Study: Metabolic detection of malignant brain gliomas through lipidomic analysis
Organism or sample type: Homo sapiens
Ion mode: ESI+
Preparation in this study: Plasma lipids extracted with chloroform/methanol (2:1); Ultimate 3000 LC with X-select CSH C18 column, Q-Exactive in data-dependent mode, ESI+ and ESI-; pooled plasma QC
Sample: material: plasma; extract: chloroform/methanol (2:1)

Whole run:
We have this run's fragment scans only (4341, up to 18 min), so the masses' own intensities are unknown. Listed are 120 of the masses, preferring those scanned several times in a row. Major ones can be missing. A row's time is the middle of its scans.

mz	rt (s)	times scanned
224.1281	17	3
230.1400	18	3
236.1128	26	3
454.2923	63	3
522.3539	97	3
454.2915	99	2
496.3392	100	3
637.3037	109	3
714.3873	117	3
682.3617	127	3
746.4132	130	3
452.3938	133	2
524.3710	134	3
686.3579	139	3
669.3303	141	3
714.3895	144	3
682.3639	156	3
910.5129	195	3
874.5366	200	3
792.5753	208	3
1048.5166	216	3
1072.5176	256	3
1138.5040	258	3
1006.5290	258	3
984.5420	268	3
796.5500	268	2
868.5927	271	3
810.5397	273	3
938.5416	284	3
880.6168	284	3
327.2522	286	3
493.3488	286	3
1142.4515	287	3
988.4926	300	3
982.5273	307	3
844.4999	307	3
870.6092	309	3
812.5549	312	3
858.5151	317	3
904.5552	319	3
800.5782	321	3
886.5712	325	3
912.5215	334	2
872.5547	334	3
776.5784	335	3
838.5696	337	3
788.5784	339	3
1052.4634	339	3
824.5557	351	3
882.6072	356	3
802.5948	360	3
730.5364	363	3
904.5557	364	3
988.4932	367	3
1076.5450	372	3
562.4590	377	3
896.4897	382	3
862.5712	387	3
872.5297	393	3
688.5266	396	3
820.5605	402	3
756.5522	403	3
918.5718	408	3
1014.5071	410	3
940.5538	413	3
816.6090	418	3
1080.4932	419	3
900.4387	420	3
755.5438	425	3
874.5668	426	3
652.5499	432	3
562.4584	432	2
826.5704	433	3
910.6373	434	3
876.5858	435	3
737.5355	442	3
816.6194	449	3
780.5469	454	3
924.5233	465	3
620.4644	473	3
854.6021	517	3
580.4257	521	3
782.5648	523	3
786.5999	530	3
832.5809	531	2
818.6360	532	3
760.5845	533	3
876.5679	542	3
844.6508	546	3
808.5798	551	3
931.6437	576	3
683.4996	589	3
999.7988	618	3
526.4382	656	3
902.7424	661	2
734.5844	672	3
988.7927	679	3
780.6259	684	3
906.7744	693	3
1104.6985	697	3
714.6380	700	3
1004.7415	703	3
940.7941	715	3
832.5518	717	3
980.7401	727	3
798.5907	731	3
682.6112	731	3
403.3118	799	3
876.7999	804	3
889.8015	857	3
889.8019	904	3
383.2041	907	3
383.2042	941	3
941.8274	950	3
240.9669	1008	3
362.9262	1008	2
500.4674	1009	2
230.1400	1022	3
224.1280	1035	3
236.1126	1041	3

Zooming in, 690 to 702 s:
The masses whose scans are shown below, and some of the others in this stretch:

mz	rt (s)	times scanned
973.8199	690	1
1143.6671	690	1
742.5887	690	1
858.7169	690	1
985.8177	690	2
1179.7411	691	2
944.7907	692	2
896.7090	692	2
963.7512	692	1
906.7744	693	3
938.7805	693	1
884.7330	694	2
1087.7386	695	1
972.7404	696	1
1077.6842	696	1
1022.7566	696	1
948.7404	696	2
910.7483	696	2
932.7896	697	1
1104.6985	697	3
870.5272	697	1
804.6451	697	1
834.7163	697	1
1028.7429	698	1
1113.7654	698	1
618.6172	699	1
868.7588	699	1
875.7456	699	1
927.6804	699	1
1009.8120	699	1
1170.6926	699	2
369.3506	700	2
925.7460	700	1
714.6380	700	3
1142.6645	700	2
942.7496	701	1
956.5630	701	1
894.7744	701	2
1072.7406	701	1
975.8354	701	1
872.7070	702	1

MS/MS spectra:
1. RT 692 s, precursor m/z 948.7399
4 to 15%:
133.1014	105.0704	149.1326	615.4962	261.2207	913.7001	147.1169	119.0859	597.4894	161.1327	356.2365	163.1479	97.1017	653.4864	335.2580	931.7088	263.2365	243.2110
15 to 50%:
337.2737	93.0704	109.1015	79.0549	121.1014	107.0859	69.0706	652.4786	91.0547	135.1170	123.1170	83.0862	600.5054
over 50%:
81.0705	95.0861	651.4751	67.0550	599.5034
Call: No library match. No confident formula. Small ions: 163.1479 C12H19+, 161.1327 C12H17+, 149.1326 C11H17+, 147.1169 C11H15+, 135.1170 C10H15+, 133.1014 C10H13+, 123.1170 C9H15+, 121.1014 C9H13+, 119.0859 C9H11+, 109.1015 C8H13+, 107.0859 C8H11+, 105.0704 C8H9+, 97.1017 C7H13+, 95.0861 C7H11+, 93.0704 C7H9+, 91.0547 C7H7+, 83.0862 C6H11+, 81.0705 C6H9+, 79.0549 C6H7+, 69.0706 C5H9+, 67.0550 C5H7+.

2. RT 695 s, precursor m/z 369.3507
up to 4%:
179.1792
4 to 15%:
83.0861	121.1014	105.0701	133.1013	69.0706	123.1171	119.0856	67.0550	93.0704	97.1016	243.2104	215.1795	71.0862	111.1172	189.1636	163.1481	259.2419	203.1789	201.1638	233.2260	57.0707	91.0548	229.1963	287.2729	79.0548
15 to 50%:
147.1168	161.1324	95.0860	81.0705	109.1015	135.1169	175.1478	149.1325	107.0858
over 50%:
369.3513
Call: The ion is C27H45+. (p = 1.00). Class: Steroids and steroid derivatives.
Peak assignments: 369.3513: C27H45+ (precursor); 287.2729: C21H35+ (loss of C6H10); 259.2419: C19H31+ (loss of C8H14); 243.2104: C18H27+ (loss of C9H18); 233.2260: C17H29+ (loss of C10H16); 229.1963: C17H25+ (loss of C10H20); 215.1795: C16H23+ (loss of C11H22); 203.1789: C15H23+ (loss of C12H22); 201.1638: C15H21+ (loss of C12H24); 189.1636: C14H21+ (loss of C13H24); 179.1792: C13H23+ (loss of C14H22); 175.1478: C13H19+ (loss of C14H26); 163.1481: C12H19+; 161.1324: C12H17+; 149.1325: C11H17+; 147.1168: C11H15+; 135.1169: C10H15+; 133.1013: C10H13+; 123.1171: C9H15+; 121.1014: C9H13+; 119.0856: C9H11+; 111.1172: C8H15+; 109.1015: C8H13+; 107.0858: C8H11+; 105.0701: C8H9+; 97.1016: C7H13+; 95.0860: C7H11+; 93.0704: C7H9+; 91.0548: C7H7+; 83.0861: C6H11+; 81.0705: C6H9+; 79.0548: C6H7+; 71.0862: C5H11+; 69.0706: C5H9+; 67.0550: C5H7+; 57.0707: C4H9+

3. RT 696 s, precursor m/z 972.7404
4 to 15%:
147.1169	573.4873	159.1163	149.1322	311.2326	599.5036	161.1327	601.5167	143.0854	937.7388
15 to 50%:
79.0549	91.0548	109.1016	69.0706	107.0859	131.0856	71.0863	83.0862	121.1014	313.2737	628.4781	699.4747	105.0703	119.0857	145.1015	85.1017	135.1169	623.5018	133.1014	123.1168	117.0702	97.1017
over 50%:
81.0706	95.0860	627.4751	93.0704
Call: Best ion formula, uncertain: C56H103NNaO10+. This ion alone may not settle the call. (p = 0.69).
Peak assignments: 627.4751: C35H65NO8+•; 623.5018: C39H68NaO4+; 601.5167: C37H70NaO4+; 313.2737: C19H37O3+; 161.1327: C12H17+; 159.1163: C12H15+; 149.1322: C11H17+; 147.1169: C11H15+; 145.1015: C11H13+; 143.0854: C11H11+; 135.1169: C10H15+; 133.1014: C10H13+; 131.0856: C10H11+; 123.1168: C9H15+; 121.1014: C9H13+; 119.0857: C9H11+; 117.0702: C9H9+; 109.1016: C8H13+; 107.0859: C8H11+; 105.0703: C8H9+; 97.1017: C7H13+; 95.0860: C7H11+; 93.0704: C7H9+; 91.0548: C7H7+; 85.1017: C6H13+; 83.0862: C6H11+; 81.0706: C6H9+; 79.0549: C6H7+; 71.0863: C5H11+; 69.0706: C5H9+

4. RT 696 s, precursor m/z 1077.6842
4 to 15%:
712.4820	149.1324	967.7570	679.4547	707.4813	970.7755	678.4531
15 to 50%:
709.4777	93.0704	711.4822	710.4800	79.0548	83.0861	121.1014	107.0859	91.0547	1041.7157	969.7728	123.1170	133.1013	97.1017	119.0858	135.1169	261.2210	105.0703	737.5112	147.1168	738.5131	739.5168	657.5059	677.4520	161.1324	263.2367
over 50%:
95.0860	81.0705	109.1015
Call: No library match. No confident formula. Precursor loses HCl to 1041.7157. Small ions: 161.1324 C12H17+, 149.1324 C11H17+, 147.1168 C11H15+, 135.1169 C10H15+, 133.1013 C10H13+, 123.1170 C9H15+, 121.1014 C9H13+, 119.0858 C9H11+, 109.1015 C8H13+, 107.0859 C8H11+, 105.0703 C8H9+, 97.1017 C7H13+, 95.0860 C7H11+, 93.0704 C7H9+, 91.0547 C7H7+, 83.0861 C6H11+, 81.0705 C6H9+, 79.0548 C6H7+.

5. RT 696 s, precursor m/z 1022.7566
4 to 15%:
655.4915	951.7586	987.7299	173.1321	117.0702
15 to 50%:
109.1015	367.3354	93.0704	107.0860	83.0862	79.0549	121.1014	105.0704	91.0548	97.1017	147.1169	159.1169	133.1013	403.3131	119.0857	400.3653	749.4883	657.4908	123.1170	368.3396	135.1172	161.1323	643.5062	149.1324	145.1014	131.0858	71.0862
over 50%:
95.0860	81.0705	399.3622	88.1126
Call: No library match. No confident formula. Small ions: 161.1323 C12H17+, 159.1169 C12H15+, 149.1324 C11H17+, 147.1169 C11H15+, 145.1014 C11H13+, 135.1172 C10H15+, 133.1013 C10H13+, 131.0858 C10H11+, 123.1170 C9H15+, 121.1014 C9H13+, 119.0857 C9H11+, 117.0702 C9H9+, 109.1015 C8H13+, 107.0860 C8H11+, 105.0704 C8H9+, 97.1017 C7H13+, 95.0860 C7H11+, 93.0704 C7H9+, 91.0548 C7H7+, 88.1126 C5H14N+, 83.0862 C6H11+, 81.0705 C6H9+, 79.0549 C6H7+, 71.0862 C5H11+.

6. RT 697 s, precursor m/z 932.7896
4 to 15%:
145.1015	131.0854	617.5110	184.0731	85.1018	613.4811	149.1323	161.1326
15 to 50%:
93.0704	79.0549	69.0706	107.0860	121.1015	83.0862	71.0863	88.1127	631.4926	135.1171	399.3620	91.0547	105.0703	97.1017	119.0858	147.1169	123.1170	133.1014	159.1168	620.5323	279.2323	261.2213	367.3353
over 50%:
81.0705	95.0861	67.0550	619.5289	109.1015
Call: Best ion formula, uncertain: C57H106NO8+. (p = 0.74).
Peak assignments: 631.4926: C39H67O6+; 619.5289: C39H71O5+; 399.3620: C28H47O+; 367.3353: C27H43+; 279.2323: C18H31O2+; 261.2213: C18H29O+; 161.1326: C12H17+; 159.1168: C12H15+; 149.1323: C11H17+; 147.1169: C11H15+; 145.1015: C11H13+; 135.1171: C10H15+; 133.1014: C10H13+; 131.0854: C10H11+; 123.1170: C9H15+; 121.1015: C9H13+; 119.0858: C9H11+; 109.1015: C8H13+; 107.0860: C8H11+; 105.0703: C8H9+; 97.1017: C7H13+; 95.0861: C7H11+; 93.0704: C7H9+; 91.0547: C7H7+; 85.1018: C6H13+; 83.0862: C6H11+; 81.0705: C6H9+; 79.0549: C6H7+; 71.0863: C5H11+; 69.0706: C5H9+; 67.0550: C5H7+

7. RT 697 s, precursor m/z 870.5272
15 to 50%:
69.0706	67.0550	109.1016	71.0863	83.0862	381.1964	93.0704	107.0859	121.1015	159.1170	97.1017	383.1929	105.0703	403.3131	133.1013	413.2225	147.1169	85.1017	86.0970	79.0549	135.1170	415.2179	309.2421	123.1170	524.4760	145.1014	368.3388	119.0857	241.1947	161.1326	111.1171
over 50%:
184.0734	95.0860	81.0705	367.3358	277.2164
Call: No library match. No confident formula. Small ions: 161.1326 C12H17+, 159.1170 C12H15+, 147.1169 C11H15+, 145.1014 C11H13+, 135.1170 C10H15+, 133.1013 C10H13+, 123.1170 C9H15+, 121.1015 C9H13+, 119.0857 C9H11+, 111.1171 C8H15+, 109.1016 C8H13+, 107.0859 C8H11+, 105.0703 C8H9+, 97.1017 C7H13+, 95.0860 C7H11+, 93.0704 C7H9+, 86.0970 C5H12N+, 85.1017 C6H13+, 83.0862 C6H11+, 81.0705 C6H9+, 79.0549 C6H7+, 71.0863 C5H11+, 69.0706 C5H9+, 67.0550 C5H7+.

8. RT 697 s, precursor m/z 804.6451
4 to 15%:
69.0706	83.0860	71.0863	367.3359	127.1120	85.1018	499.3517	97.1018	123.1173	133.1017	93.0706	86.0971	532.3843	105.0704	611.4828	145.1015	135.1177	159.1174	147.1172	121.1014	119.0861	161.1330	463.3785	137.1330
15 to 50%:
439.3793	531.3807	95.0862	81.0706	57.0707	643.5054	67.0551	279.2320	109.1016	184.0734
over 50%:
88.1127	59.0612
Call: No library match. No confident formula. Small ions: 159.1174 C12H15+, 147.1172 C11H15+, 145.1015 C11H13+, 135.1177 C10H15+, 133.1017 C10H13+, 123.1173 C9H15+, 109.1016 C8H13+, 105.0704 C8H9+, 97.1018 C7H13+, 95.0862 C7H11+, 93.0706 C7H9+, 88.1127 C5H14N+, 86.0971 C5H12N+, 85.1018 C6H13+, 83.0860 C6H11+, 81.0706 C6H9+, 71.0863 C5H11+, 69.0706 C5H9+, 67.0551 C5H7+, 59.0612 C2H7N2+, 57.0707 C4H9+.

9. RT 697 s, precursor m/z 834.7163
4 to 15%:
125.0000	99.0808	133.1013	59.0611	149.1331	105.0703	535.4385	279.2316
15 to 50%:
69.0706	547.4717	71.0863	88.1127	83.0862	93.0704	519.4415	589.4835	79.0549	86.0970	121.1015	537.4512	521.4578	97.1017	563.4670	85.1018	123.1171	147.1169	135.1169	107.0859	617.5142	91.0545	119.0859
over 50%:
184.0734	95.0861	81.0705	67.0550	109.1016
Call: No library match. No confident formula. Small ions: 149.1331 C11H17+, 147.1169 C11H15+, 135.1169 C10H15+, 133.1013 C10H13+, 123.1171 C9H15+, 121.1015 C9H13+, 119.0859 C9H11+, 109.1016 C8H13+, 107.0859 C8H11+, 105.0703 C8H9+, 97.1017 C7H13+, 95.0861 C7H11+, 93.0704 C7H9+, 91.0545 C7H7+, 88.1127 C5H14N+, 86.0970 C5H12N+, 85.1018 C6H13+, 83.0862 C6H11+, 81.0705 C6H9+, 79.0549 C6H7+, 71.0863 C5H11+, 69.0706 C5H9+, 67.0550 C5H7+, 59.0611 C2H7N2+.

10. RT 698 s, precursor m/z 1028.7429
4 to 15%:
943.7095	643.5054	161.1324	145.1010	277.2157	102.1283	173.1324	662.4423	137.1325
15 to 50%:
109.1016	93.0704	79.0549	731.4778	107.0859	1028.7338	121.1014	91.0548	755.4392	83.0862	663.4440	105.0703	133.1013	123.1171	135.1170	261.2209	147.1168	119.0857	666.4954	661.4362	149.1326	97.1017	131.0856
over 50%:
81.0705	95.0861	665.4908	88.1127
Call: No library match. No confident formula. Small ions: 173.1324 C13H17+, 161.1324 C12H17+, 149.1326 C11H17+, 147.1168 C11H15+, 145.1010 C11H13+, 137.1325 C10H17+, 135.1170 C10H15+, 133.1013 C10H13+, 131.0856 C10H11+, 123.1171 C9H15+, 121.1014 C9H13+, 119.0857 C9H11+, 109.1016 C8H13+, 107.0859 C8H11+, 105.0703 C8H9+, 102.1283 C6H16N+, 97.1017 C7H13+, 95.0861 C7H11+, 93.0704 C7H9+, 91.0548 C7H7+, 88.1127 C5H14N+, 83.0862 C6H11+, 81.0705 C6H9+, 79.0549 C6H7+.

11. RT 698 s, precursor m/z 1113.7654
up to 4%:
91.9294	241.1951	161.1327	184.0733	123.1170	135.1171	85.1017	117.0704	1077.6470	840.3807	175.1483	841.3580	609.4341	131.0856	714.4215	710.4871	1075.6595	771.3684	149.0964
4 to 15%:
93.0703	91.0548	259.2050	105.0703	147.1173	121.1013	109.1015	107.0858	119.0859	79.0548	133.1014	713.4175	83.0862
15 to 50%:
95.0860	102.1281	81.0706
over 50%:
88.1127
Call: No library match. No confident formula. Small ions: 147.1173 C11H15+, 133.1014 C10H13+, 121.1013 C9H13+, 119.0859 C9H11+, 109.1015 C8H13+, 107.0858 C8H11+, 105.0703 C8H9+, 102.1281 C6H16N+, 95.0860 C7H11+, 93.0703 C7H9+, 91.0548 C7H7+, 88.1127 C5H14N+, 83.0862 C6H11+, 81.0706 C6H9+, 79.0548 C6H7+.

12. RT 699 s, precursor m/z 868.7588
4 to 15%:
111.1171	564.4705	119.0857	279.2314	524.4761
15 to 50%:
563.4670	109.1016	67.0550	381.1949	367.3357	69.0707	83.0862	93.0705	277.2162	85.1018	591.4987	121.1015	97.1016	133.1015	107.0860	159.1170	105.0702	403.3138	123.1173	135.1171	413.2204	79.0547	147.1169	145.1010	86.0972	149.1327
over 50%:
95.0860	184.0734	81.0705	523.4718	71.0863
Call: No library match. No confident formula. Small ions: 159.1170 C12H15+, 149.1327 C11H17+, 147.1169 C11H15+, 145.1010 C11H13+, 135.1171 C10H15+, 133.1015 C10H13+, 123.1173 C9H15+, 121.1015 C9H13+, 119.0857 C9H11+, 111.1171 C8H15+, 109.1016 C8H13+, 107.0860 C8H11+, 105.0702 C8H9+, 97.1016 C7H13+, 95.0860 C7H11+, 93.0705 C7H9+, 86.0972 C5H12N+, 85.1018 C6H13+, 83.0862 C6H11+, 81.0705 C6H9+, 79.0547 C6H7+, 71.0863 C5H11+, 69.0707 C5H9+, 67.0550 C5H7+.

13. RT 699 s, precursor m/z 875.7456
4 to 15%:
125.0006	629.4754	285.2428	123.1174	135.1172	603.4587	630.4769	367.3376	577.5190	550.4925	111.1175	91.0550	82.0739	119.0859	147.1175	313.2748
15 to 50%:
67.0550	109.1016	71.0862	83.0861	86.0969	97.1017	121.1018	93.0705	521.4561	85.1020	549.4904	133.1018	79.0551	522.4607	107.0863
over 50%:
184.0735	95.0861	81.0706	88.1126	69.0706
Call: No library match. No confident formula. Small ions: 147.1175 C11H15+, 135.1172 C10H15+, 133.1018 C10H13+, 123.1174 C9H15+, 121.1018 C9H13+, 119.0859 C9H11+, 111.1175 C8H15+, 109.1016 C8H13+, 107.0863 C8H11+, 97.1017 C7H13+, 95.0861 C7H11+, 93.0705 C7H9+, 91.0550 C7H7+, 88.1126 C5H14N+, 86.0969 C5H12N+, 85.1020 C6H13+, 83.0861 C6H11+, 81.0706 C6H9+, 79.0551 C6H7+, 71.0862 C5H11+, 69.0706 C5H9+, 67.0550 C5H7+.

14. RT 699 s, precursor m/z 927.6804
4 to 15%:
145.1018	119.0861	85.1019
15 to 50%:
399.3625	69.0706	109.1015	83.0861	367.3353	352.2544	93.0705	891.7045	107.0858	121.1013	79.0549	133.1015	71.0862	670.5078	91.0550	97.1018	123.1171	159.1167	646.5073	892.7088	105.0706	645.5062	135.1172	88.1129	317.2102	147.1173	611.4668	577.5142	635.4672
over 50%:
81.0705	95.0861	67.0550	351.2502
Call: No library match. No confident formula. Precursor loses HCl to 891.7045. Small ions: 159.1167 C12H15+, 147.1173 C11H15+, 145.1018 C11H13+, 135.1172 C10H15+, 133.1015 C10H13+, 123.1171 C9H15+, 121.1013 C9H13+, 119.0861 C9H11+, 109.1015 C8H13+, 107.0858 C8H11+, 105.0706 C8H9+, 97.1018 C7H13+, 95.0861 C7H11+, 93.0705 C7H9+, 91.0550 C7H7+, 88.1129 C5H14N+, 85.1019 C6H13+, 83.0861 C6H11+, 81.0705 C6H9+, 79.0549 C6H7+, 71.0862 C5H11+, 69.0706 C5H9+, 67.0550 C5H7+.

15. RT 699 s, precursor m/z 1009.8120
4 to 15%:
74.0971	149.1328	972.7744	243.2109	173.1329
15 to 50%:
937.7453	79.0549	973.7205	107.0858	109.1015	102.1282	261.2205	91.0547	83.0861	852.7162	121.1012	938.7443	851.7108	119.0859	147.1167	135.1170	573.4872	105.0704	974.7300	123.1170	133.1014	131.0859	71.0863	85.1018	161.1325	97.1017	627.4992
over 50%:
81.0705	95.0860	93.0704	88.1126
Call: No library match. No confident formula. Small ions: 173.1329 C13H17+, 161.1325 C12H17+, 149.1328 C11H17+, 147.1167 C11H15+, 135.1170 C10H15+, 133.1014 C10H13+, 131.0859 C10H11+, 123.1170 C9H15+, 121.1012 C9H13+, 119.0859 C9H11+, 109.1015 C8H13+, 107.0858 C8H11+, 105.0704 C8H9+, 102.1282 C6H16N+, 97.1017 C7H13+, 95.0860 C7H11+, 93.0704 C7H9+, 91.0547 C7H7+, 88.1126 C5H14N+, 85.1018 C6H13+, 83.0861 C6H11+, 81.0705 C6H9+, 79.0549 C6H7+, 74.0971 C4H12N+, 71.0863 C5H11+.

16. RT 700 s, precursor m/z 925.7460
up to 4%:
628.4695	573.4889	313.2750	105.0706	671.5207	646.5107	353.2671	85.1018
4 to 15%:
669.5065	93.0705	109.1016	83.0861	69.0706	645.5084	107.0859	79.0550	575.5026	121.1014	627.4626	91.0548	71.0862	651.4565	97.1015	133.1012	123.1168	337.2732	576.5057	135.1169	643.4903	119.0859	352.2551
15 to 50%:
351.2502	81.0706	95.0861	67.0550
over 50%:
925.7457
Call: Best ion formula, uncertain: C56H102NaO8+.
Peak assignments: 925.7457: C56H102NaO8+ (precursor); 671.5207: C40H72NaO6+; 669.5065: C40H70NaO6+; 643.4903: C38H68NaO6+; 628.4695: C37H65NaO6+•; 627.4626: C37H64NaO6+; 353.2671: C19H38NaO4+; 351.2502: C19H36NaO4+; 313.2750: C19H37O3+; 135.1169: C10H15+; 133.1012: C10H13+; 123.1168: C9H15+; 121.1014: C9H13+; 119.0859: C9H11+; 109.1016: C8H13+; 107.0859: C8H11+; 105.0706: C8H9+; 97.1015: C7H13+; 95.0861: C7H11+; 93.0705: C7H9+; 91.0548: C7H7+; 85.1018: C6H13+; 83.0861: C6H11+; 81.0706: C6H9+; 79.0550: C6H7+; 71.0862: C5H11+; 69.0706: C5H9+; 67.0550: C5H7+

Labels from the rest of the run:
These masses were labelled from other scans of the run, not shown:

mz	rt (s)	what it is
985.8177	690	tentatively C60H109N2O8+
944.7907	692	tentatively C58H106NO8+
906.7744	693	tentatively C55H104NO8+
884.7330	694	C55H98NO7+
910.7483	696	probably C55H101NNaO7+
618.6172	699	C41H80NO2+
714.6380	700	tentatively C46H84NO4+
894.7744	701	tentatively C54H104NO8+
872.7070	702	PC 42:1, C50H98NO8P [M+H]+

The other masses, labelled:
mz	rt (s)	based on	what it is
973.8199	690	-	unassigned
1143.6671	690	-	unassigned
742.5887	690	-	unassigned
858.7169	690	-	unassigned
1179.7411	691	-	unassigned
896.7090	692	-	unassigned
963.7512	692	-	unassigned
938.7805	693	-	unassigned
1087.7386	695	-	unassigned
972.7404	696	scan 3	tentatively C56H103NNaO10+
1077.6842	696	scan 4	unassigned
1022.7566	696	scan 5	unassigned
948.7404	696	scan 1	unassigned
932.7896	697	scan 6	tentatively C57H106NO8+
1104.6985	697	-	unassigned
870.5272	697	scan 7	unassigned
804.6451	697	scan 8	unassigned
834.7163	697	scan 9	unassigned
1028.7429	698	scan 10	unassigned
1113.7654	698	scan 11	unassigned
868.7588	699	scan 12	unassigned
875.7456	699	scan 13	unassigned
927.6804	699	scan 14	unassigned
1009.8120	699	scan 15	unassigned
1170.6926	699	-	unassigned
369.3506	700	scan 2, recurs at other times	C27H45+ (perhaps background, or a peak's tail)
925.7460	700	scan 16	tentatively C56H102NaO8+
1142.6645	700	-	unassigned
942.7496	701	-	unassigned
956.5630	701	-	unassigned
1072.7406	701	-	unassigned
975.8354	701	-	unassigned